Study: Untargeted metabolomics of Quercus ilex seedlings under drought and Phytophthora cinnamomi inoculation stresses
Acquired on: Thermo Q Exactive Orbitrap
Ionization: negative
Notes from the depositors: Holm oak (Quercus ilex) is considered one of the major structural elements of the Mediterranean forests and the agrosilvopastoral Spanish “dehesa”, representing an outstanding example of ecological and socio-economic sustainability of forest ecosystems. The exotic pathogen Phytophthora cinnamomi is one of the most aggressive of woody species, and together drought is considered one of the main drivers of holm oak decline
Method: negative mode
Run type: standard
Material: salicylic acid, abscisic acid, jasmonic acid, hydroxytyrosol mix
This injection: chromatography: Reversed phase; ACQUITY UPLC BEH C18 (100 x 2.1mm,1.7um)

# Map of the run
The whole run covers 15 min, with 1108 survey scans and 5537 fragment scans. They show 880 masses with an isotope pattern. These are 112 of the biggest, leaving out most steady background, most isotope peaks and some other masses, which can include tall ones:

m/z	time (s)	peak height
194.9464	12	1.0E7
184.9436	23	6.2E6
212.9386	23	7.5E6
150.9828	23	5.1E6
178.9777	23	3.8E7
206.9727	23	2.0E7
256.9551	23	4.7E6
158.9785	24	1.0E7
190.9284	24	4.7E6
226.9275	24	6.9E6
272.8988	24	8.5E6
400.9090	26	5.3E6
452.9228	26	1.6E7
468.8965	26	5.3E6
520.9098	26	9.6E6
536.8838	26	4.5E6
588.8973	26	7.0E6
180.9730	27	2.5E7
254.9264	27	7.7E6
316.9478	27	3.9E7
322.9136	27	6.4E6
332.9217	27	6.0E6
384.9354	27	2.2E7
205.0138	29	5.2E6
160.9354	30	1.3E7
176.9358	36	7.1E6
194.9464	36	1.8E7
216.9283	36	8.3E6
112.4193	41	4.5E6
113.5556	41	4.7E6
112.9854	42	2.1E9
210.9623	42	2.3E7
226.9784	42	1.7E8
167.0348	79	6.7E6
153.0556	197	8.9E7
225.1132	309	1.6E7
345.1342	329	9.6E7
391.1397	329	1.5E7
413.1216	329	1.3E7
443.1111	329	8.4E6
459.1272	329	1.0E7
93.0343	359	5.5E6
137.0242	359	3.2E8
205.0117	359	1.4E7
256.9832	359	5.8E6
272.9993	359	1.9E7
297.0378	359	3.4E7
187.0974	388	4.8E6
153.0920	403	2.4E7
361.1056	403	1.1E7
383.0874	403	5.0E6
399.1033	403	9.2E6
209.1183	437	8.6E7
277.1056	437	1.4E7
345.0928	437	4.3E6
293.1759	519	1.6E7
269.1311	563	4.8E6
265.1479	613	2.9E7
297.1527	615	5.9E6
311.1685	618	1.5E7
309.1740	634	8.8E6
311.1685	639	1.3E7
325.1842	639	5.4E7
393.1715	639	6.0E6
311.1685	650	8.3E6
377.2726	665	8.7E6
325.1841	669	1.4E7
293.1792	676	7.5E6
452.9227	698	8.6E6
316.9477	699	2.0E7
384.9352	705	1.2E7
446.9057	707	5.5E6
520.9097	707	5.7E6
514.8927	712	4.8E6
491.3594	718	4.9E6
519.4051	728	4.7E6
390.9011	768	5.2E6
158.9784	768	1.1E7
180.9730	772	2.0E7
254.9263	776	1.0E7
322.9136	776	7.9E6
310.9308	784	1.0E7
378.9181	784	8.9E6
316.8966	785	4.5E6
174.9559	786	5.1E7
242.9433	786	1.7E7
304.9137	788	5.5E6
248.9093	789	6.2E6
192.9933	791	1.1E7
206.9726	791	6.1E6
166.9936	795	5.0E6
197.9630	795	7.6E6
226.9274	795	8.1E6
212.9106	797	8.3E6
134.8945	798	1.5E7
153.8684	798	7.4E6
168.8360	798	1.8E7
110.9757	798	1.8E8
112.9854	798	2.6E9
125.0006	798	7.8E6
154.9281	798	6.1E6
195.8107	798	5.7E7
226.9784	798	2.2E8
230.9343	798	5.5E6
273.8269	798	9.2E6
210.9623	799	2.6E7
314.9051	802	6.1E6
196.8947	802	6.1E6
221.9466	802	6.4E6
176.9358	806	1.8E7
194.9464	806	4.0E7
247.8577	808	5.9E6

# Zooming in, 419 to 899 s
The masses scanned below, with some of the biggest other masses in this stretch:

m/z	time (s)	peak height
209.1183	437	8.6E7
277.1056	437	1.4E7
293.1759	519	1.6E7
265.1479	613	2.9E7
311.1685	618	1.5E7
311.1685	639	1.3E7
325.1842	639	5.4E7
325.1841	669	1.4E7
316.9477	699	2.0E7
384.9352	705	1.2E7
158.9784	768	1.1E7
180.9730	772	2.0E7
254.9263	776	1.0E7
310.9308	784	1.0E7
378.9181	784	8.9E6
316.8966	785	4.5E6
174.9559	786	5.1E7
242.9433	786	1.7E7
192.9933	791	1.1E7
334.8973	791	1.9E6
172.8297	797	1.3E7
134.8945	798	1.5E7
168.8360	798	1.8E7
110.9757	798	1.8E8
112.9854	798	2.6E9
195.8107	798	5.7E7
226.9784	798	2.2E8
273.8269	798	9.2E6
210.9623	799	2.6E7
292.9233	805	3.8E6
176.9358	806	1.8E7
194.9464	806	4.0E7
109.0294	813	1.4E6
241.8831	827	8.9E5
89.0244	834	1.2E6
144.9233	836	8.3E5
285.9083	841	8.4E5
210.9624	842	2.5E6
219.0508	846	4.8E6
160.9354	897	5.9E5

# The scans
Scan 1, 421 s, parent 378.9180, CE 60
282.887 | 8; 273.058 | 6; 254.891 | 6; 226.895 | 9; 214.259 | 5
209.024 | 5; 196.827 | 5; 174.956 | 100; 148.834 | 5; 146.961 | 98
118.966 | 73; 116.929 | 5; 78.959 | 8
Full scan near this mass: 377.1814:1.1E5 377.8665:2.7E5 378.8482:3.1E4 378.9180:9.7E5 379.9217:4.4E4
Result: Likely inorganic or metal-containing ion.

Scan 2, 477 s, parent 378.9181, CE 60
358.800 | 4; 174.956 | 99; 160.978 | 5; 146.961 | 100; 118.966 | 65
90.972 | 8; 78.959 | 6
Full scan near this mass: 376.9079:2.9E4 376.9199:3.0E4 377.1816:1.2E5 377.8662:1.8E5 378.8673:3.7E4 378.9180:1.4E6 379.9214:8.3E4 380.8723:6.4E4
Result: Likely inorganic or metal-containing ion.

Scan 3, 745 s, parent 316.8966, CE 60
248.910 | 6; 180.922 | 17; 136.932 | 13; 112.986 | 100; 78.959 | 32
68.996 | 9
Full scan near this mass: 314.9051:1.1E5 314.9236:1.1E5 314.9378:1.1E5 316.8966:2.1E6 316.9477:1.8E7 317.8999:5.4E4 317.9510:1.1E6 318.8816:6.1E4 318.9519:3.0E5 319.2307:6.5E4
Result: Likely inorganic or metal-containing ion. The spectrum may be mixed.

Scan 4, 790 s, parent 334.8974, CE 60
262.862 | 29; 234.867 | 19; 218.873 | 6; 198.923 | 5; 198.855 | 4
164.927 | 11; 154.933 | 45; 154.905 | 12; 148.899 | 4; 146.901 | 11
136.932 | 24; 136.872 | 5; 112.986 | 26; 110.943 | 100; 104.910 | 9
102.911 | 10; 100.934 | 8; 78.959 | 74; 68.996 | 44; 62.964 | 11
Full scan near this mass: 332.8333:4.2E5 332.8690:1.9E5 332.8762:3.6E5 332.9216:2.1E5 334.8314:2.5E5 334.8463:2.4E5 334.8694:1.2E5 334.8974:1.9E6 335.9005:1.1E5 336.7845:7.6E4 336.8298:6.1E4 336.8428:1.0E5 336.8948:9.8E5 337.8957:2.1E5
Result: Likely inorganic or metal-containing ion.

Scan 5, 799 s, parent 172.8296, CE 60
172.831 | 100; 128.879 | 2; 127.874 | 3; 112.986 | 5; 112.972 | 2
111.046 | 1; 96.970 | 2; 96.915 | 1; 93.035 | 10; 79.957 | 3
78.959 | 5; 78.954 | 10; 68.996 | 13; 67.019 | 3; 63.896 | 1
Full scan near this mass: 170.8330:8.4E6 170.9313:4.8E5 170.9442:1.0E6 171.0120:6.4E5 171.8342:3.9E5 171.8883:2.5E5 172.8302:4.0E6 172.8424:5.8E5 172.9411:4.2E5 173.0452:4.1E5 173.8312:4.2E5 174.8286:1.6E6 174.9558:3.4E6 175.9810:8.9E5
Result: No confident formula. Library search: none.

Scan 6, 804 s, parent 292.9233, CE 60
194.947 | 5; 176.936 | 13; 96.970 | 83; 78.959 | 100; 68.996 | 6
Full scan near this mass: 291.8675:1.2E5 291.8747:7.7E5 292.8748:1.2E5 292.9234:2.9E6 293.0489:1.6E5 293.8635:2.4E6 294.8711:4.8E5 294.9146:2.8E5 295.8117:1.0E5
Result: Likely inorganic or metal-containing ion.

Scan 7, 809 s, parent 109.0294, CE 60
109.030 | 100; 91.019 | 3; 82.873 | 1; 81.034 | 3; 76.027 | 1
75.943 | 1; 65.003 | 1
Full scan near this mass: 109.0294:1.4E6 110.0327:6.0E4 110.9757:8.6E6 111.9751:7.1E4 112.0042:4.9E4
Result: C6H5O2-; most likely C6H6O2 as [M-H]-. No structure assigned. Likely class: Phenols.
Peaks: 109.030 C6H5O2- precursor | 81.034 C5H5O- | 65.003 C4HO-

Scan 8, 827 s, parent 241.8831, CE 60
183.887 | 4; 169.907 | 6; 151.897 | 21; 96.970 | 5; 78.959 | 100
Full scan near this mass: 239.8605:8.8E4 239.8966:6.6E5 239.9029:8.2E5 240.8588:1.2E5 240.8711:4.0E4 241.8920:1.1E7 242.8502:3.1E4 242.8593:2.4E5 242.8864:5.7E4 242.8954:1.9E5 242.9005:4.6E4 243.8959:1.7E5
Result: Likely inorganic or metal-containing ion. The spectrum may be mixed.

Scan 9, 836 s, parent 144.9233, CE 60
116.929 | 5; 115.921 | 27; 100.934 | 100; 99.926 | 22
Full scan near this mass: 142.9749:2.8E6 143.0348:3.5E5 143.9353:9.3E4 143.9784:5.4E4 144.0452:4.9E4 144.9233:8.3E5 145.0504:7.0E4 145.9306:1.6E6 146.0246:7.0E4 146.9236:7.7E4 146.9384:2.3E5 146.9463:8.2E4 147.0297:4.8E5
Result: Likely inorganic or metal-containing ion.

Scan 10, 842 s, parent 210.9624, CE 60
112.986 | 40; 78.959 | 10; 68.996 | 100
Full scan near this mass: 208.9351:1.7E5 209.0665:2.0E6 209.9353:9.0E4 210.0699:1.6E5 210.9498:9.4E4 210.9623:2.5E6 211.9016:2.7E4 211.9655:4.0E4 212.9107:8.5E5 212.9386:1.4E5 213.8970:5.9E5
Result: Best ion formula, uncertain: C2H5NaO8P-. This ion alone may not settle the call.
Peaks: 112.986 C2H2NaO4- | 78.959 O3P- | 68.996 CH2NaO2-

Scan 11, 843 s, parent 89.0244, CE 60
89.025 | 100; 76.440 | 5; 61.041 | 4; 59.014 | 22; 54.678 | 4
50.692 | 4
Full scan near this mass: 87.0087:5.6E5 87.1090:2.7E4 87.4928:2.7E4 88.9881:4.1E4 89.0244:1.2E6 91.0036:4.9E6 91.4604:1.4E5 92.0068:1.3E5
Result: C3H5O3-; most likely C3H6O3 as [M-H]-. No structure assigned. A better scan would help confirm this.
Candidates for C3H6O3 [M-H]-, with the chance of each: 3-hydroxypropionic acid, O=C(O)CCO, p=0.27 | Dihydroxyacetone, O=C(CO)CO, p=0.05 | Methoxyacetic acid, COCC(=O)O, p=0.05 | something else, p=0.63
Peaks: 89.025 C3H5O3- precursor | 59.014 C2H3O2-

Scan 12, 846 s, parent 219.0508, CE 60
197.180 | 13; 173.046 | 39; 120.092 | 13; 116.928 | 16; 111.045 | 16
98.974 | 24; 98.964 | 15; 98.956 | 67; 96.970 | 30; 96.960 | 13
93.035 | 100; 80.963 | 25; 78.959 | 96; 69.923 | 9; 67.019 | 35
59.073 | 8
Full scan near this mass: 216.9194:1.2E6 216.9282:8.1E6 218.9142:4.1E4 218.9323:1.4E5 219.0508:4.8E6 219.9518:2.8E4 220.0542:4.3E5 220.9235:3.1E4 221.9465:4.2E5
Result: The ion is C8H11O7-. Much of the strong signal is not assigned to this ion.

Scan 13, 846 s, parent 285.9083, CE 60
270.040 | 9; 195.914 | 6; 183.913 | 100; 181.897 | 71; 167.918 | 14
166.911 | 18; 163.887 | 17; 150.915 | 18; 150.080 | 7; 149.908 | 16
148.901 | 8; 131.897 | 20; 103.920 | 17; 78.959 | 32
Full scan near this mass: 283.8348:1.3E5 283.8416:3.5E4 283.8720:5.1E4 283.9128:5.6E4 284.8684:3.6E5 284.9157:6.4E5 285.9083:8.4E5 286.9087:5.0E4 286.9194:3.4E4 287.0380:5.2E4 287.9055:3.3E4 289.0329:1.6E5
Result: Likely inorganic or metal-containing ion.

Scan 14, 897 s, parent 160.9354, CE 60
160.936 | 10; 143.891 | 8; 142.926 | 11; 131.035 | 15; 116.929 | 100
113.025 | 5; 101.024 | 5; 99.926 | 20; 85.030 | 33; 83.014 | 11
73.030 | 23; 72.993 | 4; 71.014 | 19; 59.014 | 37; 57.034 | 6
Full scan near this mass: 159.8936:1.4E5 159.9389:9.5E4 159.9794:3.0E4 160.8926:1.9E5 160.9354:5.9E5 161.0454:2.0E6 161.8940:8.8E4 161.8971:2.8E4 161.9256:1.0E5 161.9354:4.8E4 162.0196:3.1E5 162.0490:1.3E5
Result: Likely inorganic or metal-containing ion. The spectrum may be mixed.

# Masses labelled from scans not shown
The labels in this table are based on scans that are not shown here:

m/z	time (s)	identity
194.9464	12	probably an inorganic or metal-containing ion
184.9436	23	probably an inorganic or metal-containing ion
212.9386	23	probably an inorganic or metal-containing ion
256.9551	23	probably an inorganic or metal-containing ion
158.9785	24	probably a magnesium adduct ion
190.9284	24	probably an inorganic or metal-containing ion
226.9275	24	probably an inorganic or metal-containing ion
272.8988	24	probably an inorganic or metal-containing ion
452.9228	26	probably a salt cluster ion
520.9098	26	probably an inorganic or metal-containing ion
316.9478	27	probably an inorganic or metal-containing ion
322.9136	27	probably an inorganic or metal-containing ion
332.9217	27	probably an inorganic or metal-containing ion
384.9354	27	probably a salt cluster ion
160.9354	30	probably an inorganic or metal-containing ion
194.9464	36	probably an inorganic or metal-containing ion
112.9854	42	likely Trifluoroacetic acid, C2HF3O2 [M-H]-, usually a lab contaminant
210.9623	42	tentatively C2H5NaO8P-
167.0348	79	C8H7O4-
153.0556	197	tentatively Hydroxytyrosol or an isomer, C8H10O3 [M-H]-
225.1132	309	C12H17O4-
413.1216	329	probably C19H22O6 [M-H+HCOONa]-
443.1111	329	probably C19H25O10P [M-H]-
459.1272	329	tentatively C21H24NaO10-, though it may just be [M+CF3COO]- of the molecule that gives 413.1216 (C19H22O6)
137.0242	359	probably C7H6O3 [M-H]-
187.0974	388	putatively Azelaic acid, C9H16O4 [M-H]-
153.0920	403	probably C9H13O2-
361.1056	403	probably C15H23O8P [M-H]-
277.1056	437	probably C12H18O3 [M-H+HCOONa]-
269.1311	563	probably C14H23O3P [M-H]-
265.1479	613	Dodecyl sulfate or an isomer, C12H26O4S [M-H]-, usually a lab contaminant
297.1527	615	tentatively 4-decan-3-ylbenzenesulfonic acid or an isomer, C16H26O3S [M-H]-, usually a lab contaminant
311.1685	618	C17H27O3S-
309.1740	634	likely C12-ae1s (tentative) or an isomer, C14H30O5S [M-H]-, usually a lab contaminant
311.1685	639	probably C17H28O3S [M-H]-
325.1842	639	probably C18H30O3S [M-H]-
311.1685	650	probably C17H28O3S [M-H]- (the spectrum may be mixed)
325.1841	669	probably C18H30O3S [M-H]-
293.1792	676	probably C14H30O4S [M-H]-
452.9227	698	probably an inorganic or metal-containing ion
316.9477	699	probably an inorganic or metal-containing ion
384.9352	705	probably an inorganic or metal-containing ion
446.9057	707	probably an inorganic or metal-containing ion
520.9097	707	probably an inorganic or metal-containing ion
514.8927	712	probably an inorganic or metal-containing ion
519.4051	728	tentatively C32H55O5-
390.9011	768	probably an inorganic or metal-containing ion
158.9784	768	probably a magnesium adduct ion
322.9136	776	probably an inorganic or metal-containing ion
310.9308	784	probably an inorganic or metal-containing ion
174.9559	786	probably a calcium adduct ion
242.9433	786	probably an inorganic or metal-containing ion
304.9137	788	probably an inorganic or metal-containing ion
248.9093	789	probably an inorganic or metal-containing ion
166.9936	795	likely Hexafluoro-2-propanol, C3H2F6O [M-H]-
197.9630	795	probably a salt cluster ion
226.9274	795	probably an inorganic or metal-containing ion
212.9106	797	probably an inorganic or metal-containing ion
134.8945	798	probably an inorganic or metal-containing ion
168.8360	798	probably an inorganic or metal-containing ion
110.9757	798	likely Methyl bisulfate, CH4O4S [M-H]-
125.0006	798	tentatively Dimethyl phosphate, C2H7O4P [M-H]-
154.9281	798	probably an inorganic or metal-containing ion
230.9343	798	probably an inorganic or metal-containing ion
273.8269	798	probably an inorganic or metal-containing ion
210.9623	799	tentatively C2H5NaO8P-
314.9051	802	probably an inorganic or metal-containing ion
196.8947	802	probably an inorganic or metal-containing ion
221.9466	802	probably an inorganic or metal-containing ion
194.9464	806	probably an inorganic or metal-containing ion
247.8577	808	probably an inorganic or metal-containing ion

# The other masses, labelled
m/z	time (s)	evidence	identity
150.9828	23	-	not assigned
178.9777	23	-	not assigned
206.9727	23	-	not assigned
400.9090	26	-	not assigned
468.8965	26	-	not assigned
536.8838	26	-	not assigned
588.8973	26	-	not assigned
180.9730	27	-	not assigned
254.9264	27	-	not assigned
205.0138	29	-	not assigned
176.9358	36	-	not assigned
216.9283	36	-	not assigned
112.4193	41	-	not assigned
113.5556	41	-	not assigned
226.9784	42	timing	probably [2M-H]- of the molecule that gives 112.9854 (likely Trifluoroacetic acid), usually a lab contaminant
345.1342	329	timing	probably [M-H]- of the molecule that gives 413.1216 (C19H22O6)
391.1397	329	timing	probably [M+HCOO]- of the molecule that gives 413.1216 (C19H22O6)
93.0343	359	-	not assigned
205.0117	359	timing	probably [M-H+HCOONa]- of the molecule that gives 137.0242 (C7H6O3)
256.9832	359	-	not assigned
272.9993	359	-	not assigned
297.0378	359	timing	probably [2M+Na-2H]- of the molecule that gives 137.0242 (C7H6O3)
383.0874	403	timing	probably [M+Na-2H]- of the molecule that gives 361.1056 (C15H23O8P)
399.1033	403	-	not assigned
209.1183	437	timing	probably [M-H]- of the molecule that gives 277.1056 (C12H18O3)
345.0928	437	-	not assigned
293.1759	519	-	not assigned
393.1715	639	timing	probably [M-H+HCOONa]- of the molecule that gives 325.1842 (C18H30O3S)
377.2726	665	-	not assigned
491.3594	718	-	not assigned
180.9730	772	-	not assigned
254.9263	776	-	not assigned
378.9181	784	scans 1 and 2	probably an inorganic or metal-containing ion
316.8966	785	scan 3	probably an inorganic or metal-containing ion
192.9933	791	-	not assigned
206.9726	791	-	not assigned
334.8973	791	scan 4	probably an inorganic or metal-containing ion
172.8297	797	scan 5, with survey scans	probably an isotope peak of 170.8331
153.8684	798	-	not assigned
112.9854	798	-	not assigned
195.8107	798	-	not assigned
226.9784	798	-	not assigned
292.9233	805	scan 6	probably an inorganic or metal-containing ion
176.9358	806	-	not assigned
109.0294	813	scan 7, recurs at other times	probably C6H6O2 [M-H]- (perhaps background, or a peak's tail)
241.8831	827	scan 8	probably an inorganic or metal-containing ion
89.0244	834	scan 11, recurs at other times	probably C3H6O3 [M-H]- (perhaps background, or a peak's tail)
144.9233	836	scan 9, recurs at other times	probably an inorganic or metal-containing ion (perhaps background, or a peak's tail)
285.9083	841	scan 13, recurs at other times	probably an inorganic or metal-containing ion (perhaps background, or a peak's tail)
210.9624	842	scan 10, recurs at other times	tentatively C2H5NaO8P- (perhaps background, or a peak's tail)
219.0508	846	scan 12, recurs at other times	probably C8H11O7- (the spectrum may be mixed) (perhaps background, or a peak's tail)
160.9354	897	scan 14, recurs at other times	probably an inorganic or metal-containing ion (perhaps background, or a peak's tail)

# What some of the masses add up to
- At 42 s, 2 masses probably come from one molecule, likely Trifluoroacetic acid (C2HF3O2), usually a lab contaminant: 112.9854 [M-H]- and 226.9784 [2M-H]-.
- At 329 s, 3 masses probably come from one molecule, C19H22O6: 413.1216 [M-H+HCOONa]-, 345.1342 [M-H]- and 391.1397 [M+HCOO]-.
- At 359 s, 3 masses probably come from one molecule, C7H6O3: 137.0242 [M-H]-, 205.0117 [M-H+HCOONa]- and 297.0378 [2M+Na-2H]-.
- At 403 s, 2 masses probably come from one molecule, C15H23O8P: 361.1056 [M-H]- and 383.0874 [M+Na-2H]-.
- At 437 s, 2 masses probably come from one molecule, C12H18O3: 277.1056 [M-H+HCOONa]- and 209.1183 [M-H]-.
- At 639 s, 2 masses probably come from one molecule, C18H30O3S: 325.1842 [M-H]- and 393.1715 [M-H+HCOONa]-.